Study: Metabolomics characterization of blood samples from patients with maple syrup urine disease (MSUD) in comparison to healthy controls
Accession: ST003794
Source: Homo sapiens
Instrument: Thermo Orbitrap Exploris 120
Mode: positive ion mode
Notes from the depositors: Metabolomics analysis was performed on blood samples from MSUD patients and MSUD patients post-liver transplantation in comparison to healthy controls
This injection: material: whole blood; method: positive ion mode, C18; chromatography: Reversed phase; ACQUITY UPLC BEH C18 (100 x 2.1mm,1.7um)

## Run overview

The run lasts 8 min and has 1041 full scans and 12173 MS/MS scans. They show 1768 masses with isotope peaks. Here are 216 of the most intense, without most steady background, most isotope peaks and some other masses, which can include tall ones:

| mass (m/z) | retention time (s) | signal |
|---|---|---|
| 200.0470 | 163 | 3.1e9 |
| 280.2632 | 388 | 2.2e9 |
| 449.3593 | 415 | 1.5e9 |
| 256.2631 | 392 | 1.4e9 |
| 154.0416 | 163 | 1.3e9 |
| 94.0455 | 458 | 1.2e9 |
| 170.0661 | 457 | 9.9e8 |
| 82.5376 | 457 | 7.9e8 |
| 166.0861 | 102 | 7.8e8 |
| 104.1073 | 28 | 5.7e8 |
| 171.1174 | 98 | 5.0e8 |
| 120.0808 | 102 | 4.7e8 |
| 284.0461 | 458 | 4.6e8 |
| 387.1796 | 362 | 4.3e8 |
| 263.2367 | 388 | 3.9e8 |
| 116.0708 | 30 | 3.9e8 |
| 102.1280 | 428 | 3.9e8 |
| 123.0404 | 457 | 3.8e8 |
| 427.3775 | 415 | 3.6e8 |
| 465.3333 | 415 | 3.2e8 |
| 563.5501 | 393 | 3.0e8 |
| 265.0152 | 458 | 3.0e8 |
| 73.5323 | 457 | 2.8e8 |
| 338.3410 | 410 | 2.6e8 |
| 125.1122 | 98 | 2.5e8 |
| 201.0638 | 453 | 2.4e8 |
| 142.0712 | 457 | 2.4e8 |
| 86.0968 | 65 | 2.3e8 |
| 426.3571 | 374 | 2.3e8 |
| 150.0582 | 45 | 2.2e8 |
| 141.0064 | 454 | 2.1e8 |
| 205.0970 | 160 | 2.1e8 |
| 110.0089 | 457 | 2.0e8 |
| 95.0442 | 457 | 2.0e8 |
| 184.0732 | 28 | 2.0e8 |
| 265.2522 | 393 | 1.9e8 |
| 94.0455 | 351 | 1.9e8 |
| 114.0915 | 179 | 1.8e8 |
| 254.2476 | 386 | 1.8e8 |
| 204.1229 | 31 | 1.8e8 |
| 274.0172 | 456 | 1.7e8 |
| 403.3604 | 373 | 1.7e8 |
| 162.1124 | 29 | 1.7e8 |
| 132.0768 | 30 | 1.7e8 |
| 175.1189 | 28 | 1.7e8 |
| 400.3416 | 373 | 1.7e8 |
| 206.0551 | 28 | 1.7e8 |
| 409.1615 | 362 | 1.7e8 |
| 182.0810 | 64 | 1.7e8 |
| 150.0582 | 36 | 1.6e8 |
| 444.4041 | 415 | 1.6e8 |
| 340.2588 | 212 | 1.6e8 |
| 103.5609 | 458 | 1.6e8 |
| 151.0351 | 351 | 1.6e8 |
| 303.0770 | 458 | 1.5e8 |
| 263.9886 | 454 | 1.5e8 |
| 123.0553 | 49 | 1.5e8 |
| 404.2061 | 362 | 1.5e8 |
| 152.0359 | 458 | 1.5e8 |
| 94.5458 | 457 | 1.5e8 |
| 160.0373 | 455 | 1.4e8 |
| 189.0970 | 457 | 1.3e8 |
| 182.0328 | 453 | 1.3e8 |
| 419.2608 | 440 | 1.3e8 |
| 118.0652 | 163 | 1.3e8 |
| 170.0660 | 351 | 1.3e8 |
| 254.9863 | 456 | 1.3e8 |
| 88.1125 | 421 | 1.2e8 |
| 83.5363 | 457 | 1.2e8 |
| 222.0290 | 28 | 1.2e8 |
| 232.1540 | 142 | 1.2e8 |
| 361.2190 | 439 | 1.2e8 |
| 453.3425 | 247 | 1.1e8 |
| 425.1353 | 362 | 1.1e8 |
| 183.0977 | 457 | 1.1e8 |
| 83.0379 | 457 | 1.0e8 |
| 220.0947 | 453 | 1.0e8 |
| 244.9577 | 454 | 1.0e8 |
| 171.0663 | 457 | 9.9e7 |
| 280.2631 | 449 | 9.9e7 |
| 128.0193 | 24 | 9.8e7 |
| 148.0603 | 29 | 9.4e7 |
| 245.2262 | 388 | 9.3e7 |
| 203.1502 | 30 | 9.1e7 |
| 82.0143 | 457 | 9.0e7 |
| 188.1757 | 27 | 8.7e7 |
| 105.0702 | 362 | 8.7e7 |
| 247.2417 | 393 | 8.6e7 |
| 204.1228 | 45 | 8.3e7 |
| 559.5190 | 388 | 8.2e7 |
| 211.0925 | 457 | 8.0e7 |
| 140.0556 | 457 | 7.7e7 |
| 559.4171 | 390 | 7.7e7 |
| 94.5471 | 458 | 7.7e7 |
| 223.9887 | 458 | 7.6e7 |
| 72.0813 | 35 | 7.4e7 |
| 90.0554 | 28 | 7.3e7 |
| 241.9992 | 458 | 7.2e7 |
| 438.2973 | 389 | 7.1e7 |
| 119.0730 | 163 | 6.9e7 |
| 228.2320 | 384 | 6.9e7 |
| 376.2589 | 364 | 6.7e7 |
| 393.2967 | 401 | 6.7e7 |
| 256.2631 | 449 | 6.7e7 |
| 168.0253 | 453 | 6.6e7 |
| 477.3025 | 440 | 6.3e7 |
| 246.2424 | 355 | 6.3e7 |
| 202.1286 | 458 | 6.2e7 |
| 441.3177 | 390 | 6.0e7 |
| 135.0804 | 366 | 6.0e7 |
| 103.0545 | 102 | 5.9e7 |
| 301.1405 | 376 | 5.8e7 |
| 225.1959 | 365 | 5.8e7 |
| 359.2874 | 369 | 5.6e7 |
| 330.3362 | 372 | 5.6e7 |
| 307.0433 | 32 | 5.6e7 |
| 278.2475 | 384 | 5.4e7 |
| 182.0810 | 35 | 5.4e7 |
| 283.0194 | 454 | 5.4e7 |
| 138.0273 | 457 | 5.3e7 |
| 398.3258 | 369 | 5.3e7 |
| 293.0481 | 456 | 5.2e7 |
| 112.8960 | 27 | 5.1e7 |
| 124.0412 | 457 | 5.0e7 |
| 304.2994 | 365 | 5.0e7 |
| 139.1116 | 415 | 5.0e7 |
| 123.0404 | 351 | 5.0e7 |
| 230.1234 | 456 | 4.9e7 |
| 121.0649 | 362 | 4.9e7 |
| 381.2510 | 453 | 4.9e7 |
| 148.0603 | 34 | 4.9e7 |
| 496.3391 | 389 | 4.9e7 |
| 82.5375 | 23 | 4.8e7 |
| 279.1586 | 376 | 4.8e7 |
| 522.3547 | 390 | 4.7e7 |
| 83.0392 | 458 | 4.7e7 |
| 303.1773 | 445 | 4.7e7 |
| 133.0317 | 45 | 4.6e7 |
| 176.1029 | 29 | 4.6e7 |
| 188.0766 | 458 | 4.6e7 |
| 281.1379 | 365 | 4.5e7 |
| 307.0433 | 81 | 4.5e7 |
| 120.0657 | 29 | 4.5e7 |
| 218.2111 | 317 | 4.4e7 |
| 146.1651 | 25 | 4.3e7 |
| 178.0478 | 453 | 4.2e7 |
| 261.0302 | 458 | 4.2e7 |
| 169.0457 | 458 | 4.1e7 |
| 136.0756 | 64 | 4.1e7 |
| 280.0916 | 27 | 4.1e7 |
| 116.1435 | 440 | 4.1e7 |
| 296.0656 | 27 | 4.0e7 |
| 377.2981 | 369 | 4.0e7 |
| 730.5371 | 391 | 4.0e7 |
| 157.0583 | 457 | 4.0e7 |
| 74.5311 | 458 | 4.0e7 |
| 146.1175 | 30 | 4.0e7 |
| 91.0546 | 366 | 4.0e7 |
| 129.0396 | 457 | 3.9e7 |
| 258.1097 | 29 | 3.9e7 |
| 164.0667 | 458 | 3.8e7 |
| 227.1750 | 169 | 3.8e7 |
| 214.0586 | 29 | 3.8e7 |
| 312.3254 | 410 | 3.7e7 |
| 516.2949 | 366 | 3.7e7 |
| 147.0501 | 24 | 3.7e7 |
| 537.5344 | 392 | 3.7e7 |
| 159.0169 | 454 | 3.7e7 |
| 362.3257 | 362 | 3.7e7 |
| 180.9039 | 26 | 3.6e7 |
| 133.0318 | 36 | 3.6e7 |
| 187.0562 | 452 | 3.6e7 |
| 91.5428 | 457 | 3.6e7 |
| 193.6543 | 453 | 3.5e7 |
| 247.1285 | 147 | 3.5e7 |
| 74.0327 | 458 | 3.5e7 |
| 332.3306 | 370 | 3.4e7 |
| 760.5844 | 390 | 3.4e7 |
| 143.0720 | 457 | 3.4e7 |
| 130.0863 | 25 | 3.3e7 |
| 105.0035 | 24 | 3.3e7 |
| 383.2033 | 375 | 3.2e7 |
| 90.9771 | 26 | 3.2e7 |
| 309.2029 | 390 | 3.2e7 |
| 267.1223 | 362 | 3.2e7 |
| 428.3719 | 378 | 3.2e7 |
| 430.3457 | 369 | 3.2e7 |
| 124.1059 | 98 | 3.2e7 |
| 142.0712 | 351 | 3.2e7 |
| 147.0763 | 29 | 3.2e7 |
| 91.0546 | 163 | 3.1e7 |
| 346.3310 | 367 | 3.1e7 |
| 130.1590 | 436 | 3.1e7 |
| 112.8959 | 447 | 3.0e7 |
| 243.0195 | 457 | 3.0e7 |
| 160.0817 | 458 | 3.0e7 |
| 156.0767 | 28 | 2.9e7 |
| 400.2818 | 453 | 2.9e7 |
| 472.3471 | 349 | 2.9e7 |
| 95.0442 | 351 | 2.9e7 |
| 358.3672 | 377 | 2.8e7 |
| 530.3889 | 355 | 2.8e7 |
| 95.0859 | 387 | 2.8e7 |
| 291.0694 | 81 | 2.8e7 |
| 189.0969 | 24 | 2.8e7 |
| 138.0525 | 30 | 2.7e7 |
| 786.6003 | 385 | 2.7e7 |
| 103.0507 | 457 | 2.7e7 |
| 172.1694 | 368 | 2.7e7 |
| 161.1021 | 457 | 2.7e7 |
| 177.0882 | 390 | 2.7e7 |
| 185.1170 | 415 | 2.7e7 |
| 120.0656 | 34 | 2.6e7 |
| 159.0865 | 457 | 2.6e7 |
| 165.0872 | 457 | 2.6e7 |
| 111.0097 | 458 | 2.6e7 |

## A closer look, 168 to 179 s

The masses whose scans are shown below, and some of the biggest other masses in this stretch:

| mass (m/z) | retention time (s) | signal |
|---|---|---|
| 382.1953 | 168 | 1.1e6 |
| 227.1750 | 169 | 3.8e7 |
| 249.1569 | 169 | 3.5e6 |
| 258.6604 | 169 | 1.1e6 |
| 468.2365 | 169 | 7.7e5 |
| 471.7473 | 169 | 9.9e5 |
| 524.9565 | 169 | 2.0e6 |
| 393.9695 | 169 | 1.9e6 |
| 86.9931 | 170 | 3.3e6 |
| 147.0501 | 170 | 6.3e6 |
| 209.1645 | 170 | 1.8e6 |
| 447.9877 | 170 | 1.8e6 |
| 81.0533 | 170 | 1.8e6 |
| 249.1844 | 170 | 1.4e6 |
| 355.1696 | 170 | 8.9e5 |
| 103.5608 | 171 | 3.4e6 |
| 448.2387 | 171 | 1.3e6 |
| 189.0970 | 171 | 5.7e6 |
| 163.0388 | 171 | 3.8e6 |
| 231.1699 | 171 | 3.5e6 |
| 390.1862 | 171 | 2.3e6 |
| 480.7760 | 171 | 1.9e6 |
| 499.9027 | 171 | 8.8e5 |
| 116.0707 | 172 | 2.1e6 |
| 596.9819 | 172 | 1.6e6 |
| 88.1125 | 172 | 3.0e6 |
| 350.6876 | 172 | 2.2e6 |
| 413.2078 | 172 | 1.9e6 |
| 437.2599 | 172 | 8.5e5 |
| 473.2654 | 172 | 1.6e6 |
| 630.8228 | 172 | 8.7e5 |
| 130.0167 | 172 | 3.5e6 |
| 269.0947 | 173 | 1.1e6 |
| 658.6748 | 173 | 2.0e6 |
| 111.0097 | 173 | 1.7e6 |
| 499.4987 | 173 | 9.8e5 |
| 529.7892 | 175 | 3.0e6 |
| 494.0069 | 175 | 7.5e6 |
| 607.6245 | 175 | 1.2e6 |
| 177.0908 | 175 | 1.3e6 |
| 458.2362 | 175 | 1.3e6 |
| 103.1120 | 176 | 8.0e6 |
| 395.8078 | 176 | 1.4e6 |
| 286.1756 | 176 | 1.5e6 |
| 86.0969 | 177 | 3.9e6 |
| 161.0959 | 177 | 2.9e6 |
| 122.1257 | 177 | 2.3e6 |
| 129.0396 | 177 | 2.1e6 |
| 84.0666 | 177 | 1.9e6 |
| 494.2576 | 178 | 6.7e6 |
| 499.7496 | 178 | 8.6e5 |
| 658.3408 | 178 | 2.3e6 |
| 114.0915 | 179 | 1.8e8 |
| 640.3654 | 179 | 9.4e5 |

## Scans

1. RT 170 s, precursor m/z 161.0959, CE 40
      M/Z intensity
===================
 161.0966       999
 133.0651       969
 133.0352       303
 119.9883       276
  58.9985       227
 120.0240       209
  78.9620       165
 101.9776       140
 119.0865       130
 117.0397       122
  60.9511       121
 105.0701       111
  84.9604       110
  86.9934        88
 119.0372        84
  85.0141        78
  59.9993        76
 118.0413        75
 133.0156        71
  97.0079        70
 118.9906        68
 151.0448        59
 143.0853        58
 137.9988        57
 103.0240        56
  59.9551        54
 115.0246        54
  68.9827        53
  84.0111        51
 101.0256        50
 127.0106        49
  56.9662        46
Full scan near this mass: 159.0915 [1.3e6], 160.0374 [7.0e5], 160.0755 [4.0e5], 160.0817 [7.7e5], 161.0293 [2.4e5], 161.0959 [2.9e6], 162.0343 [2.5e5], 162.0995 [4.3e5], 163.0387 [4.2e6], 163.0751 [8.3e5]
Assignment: Ion C11H13O+, likely [M+H]+ of C11H12O; structure open.

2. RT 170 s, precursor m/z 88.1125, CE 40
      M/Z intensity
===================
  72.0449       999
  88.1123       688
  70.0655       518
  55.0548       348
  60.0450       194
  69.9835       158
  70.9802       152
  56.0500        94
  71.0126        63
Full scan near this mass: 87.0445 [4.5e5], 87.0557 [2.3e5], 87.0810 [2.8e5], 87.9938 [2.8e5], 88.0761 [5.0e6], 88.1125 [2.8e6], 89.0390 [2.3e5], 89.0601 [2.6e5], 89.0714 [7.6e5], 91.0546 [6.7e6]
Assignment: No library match. Formula: undetermined. The spectrum may be mixed.

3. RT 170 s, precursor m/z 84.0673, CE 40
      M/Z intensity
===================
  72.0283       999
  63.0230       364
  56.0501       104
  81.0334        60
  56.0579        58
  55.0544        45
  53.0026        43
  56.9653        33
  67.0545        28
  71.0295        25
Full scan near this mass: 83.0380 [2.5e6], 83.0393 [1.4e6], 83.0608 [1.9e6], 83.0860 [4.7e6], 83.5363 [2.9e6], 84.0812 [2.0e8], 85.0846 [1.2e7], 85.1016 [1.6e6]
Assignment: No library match. Formula: undetermined. By mass alone: 56.0501 C3H6N+. The spectrum may be mixed.

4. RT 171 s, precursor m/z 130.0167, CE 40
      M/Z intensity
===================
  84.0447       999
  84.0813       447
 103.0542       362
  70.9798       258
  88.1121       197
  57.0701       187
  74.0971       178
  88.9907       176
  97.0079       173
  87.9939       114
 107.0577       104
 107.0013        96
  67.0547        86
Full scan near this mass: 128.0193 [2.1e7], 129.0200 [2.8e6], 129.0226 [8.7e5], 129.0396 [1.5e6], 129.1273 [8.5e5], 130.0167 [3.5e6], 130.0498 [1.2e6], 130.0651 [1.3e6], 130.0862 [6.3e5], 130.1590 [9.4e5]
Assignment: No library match. Formula: undetermined. By mass alone: 67.0547 C5H7+. The spectrum may be mixed.

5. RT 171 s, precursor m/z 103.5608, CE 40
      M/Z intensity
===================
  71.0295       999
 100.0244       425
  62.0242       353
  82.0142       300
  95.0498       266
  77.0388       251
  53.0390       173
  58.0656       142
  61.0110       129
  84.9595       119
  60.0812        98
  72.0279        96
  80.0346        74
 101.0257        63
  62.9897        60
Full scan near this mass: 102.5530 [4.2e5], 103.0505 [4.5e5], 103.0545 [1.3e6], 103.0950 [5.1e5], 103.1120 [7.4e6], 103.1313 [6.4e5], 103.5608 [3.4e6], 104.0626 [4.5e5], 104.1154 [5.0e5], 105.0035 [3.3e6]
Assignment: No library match. Formula: undetermined. The spectrum may be mixed.

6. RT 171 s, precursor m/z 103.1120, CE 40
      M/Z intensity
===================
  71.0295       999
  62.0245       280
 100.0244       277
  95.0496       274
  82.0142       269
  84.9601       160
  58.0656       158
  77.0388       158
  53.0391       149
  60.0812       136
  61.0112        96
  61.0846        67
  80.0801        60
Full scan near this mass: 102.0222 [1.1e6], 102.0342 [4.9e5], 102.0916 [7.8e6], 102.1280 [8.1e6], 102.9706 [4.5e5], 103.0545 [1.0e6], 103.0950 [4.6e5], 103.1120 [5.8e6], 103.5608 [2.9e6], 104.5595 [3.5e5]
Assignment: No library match. Formula: undetermined. By mass alone: 60.0812 C3H10N+, 58.0656 C3H8N+.

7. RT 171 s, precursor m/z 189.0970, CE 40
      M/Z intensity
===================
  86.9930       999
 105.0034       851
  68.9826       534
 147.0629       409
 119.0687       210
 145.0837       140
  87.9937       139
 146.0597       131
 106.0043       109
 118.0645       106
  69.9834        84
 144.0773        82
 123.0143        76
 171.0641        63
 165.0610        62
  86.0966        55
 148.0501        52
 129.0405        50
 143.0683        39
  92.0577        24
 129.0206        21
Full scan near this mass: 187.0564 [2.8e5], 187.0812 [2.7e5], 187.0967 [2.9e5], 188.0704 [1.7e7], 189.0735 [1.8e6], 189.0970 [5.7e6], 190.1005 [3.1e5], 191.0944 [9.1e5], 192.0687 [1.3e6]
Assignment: Probably not a sample metabolite as such: magnesium adduct ion, MgC8H16NONa+. Confidence 0.62.

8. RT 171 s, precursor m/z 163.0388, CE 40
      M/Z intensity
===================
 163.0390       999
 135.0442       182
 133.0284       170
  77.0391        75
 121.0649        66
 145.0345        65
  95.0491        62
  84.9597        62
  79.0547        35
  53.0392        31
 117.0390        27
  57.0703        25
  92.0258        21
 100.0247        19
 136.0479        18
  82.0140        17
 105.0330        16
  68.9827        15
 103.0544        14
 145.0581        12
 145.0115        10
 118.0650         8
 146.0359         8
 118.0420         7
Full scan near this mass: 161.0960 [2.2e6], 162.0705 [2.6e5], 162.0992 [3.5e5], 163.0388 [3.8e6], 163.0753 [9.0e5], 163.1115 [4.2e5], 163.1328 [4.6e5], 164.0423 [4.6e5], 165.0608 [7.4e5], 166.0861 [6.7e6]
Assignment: Ion C9H7O3+, likely [M+H]+ of C9H6O3; structure open. Confidence 0.75.
Chance of each structure:
  4-Methylphthalic anhydride, Cc1ccc2c(c1)C(=O)OC2=O as [M+H]+ 0.09
  3-Methylphthalic anhydride, Cc1cccc2c1C(=O)OC2=O as [M+H]+ 0.04
  3-hydroxy-4-methoxy-3H-2-benzofuran-1-one, COc1cccc2c1C(O)OC2=O as [M+H-H2O]+ 0.04
  none of these 0.83
Peak assignments:
  163.0390: C9H7O3+ precursor
  135.0442: C8H7O2+
  133.0284: C8H5O2+
  105.0330: C7H5O+
  92.0258: C6H4O+•
  79.0547: C6H7+
  77.0391: C6H5+

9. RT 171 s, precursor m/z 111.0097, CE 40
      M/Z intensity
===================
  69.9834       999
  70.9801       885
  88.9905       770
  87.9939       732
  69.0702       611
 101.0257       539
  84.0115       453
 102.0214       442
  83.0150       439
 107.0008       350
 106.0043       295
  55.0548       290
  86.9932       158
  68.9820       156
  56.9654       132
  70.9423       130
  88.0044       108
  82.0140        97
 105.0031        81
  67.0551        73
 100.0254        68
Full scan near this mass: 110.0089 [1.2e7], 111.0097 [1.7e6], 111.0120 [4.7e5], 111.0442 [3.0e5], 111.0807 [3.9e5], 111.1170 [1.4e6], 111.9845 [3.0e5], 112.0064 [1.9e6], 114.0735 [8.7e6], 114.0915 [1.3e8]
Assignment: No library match. Formula: undetermined. Losses from the precursor: CO to 83.0150. The spectrum may be mixed.

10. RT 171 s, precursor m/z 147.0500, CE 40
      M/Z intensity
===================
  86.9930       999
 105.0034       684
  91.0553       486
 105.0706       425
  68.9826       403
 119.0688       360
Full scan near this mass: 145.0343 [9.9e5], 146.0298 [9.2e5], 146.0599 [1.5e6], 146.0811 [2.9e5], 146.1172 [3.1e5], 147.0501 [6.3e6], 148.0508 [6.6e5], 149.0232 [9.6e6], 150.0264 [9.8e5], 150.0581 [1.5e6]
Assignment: Probably not a sample metabolite as such: magnesium adduct ion, MgC4H11O4+. Confidence 0.61.

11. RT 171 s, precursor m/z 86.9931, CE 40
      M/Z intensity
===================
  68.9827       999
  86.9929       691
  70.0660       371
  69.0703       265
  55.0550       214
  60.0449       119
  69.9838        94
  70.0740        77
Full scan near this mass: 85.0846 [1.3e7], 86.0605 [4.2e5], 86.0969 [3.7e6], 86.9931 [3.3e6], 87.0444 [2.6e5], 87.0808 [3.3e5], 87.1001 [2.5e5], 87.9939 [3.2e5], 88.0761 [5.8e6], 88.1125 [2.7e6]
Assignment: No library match. Formula: undetermined. Losses from the precursor: H2O to 68.9827.

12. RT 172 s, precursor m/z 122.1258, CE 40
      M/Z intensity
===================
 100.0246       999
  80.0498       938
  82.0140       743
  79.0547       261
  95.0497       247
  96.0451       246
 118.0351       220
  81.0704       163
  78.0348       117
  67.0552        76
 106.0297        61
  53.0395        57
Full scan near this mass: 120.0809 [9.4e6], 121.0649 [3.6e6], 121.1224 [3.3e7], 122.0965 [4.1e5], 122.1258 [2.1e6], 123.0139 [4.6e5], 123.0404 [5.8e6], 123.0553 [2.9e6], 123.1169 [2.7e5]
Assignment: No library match. Formula: undetermined.

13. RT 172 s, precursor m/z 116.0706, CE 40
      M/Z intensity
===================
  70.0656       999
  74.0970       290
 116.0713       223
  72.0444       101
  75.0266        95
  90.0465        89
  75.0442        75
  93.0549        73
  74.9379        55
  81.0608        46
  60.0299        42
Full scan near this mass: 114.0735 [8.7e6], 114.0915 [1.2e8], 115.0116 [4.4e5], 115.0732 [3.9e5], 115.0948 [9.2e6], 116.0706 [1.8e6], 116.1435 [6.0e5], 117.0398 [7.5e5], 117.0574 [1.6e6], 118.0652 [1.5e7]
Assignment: Likely Proline, O=C(O)C1CCCN1 (C5H9NO2, [M+H]+). Confidence 0.77. Likely class: Carboxylic acids and derivatives.
Chance of each structure for C5H9NO2 [M+H]+:
  Proline, O=C(O)C1CCCN1 0.77
  2-(prop-1-enylamino)acetic acid, CC=CNCC(=O)O 0.03
  none of these 0.20
Peak assignments:
  116.0713: C5H10NO2+ precursor
  75.0442: C3H7O2+
  72.0444: C3H6NO+
  70.0656: C4H8N+ pyrrolinium (proline/pyrrolidine immonium)

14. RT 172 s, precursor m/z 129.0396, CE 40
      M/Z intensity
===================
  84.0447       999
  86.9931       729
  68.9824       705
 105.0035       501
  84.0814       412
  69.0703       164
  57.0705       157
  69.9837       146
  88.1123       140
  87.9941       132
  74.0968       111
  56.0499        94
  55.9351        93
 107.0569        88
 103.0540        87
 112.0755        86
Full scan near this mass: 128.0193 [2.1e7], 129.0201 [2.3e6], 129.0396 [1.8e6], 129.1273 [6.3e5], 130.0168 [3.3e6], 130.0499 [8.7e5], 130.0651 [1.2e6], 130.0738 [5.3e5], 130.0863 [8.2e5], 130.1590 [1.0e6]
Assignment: Probably not a sample metabolite as such: magnesium adduct ion, MgC4H9O3+. Confidence 0.75. The spectrum may be mixed.

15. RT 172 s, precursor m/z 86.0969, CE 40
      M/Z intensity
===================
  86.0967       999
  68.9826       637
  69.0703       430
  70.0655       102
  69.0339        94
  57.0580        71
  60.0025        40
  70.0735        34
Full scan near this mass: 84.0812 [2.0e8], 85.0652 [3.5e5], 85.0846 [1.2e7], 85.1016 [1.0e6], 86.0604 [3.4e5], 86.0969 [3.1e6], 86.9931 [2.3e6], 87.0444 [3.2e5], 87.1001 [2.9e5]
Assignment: Ion C5H12N+, likely [M+H]+ of C5H11N; structure open.

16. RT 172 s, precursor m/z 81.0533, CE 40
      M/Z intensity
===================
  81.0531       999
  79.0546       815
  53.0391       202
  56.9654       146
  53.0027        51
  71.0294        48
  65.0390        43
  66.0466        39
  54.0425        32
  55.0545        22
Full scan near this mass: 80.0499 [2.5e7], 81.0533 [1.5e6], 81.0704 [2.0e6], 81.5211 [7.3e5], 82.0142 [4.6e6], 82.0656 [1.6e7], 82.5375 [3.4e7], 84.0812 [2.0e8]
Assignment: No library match. Formula: undetermined. The spectrum may be mixed.

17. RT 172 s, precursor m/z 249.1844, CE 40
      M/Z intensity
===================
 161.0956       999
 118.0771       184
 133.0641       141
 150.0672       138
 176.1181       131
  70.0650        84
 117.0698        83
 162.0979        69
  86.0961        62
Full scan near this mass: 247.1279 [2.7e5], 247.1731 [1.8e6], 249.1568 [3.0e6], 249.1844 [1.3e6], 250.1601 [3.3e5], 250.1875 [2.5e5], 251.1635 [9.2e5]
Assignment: Ion C16H25O2+, likely [M+H]+ of C16H24O2; structure open. Confidence 0.75. The spectrum may be mixed.
Peak assignments:
  161.0956: C11H13O+
  150.0672: C9H10O2+•
  133.0641: C9H9O+
  118.0771: C9H10+•
  117.0698: C9H9+

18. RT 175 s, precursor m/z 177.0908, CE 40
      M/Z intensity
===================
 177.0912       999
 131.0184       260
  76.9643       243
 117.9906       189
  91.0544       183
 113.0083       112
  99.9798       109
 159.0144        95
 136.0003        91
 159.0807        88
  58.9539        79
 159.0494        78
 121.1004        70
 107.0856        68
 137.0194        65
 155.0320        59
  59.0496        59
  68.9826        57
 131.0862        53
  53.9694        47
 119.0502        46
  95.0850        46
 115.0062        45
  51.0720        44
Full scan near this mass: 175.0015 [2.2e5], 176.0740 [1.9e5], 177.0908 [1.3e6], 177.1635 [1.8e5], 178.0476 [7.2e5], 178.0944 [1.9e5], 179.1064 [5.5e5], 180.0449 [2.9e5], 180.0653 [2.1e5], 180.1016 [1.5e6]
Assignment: Ion formula C11H13O2+; adduct and structure open. Another ion of the same compound would help confirm this.

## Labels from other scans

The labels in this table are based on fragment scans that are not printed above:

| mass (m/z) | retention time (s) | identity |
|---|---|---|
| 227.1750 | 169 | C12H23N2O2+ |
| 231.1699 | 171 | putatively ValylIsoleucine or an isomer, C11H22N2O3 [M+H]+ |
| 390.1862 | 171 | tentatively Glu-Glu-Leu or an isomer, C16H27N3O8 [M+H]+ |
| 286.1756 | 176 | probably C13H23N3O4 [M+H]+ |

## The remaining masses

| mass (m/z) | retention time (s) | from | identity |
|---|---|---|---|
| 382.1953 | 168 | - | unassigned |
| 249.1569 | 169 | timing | probably [M+Na]+ of the molecule that gives 227.1750 (C12H22N2O2) |
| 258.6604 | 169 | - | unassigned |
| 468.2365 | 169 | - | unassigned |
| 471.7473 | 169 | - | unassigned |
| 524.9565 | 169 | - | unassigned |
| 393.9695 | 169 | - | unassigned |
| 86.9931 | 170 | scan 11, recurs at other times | unassigned (perhaps background, or a peak's tail) |
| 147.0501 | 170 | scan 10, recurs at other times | probably a magnesium adduct ion (perhaps background, or a peak's tail) |
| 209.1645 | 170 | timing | probably [M+H-H2O]+ of the molecule that gives 227.1750 (C12H22N2O2) |
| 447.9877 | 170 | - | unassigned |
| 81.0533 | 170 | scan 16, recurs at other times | unassigned (perhaps background, or a peak's tail) |
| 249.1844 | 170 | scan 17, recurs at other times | probably C16H24O2 [M+H]+ (the spectrum may be mixed) (perhaps background, or a peak's tail) |
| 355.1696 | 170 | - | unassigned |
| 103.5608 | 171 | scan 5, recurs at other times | unassigned (perhaps background, or a peak's tail) |
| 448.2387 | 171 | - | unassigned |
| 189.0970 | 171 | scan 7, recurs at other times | probably a magnesium adduct ion (perhaps background, or a peak's tail) |
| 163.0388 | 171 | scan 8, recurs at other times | probably C9H6O3 [M+H]+ (perhaps background, or a peak's tail) |
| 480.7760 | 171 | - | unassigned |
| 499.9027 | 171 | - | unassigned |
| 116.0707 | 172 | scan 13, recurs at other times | likely Proline, C5H9NO2 [M+H]+ (perhaps background, or a peak's tail) |
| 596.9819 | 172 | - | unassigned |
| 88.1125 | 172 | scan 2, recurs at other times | unassigned (perhaps background, or a peak's tail) |
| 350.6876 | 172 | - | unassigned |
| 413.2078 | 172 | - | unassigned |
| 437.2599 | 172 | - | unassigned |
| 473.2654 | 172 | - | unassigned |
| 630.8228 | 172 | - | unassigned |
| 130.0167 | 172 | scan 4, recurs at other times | unassigned (perhaps background, or a peak's tail) |
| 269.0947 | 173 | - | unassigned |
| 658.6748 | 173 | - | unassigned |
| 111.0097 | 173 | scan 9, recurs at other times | unassigned (perhaps background, or a peak's tail) |
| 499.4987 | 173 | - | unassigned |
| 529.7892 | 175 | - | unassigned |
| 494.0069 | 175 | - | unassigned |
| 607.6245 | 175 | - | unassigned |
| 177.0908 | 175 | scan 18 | probably C11H13O2+ |
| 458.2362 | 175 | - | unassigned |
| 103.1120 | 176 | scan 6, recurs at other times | unassigned (perhaps background, or a peak's tail) |
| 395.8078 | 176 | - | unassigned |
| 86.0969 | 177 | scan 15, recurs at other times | probably C5H11N [M+H]+ (perhaps background, or a peak's tail) |
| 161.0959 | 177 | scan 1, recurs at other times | probably C11H12O [M+H]+ (perhaps background, or a peak's tail) |
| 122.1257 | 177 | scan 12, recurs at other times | unassigned (perhaps background, or a peak's tail) |
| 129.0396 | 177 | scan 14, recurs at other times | probably a magnesium adduct ion (perhaps background, or a peak's tail) |
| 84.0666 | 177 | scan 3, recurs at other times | unassigned (perhaps background, or a peak's tail) |
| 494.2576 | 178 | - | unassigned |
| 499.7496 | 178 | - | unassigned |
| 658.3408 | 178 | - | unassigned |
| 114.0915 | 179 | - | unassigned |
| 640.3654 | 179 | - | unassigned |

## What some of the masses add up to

- At 169 s, 3 masses probably come from one molecule, C12H22N2O2: 227.1750 [M+H]+, 249.1569 [M+Na]+ and 209.1645 [M+H-H2O]+.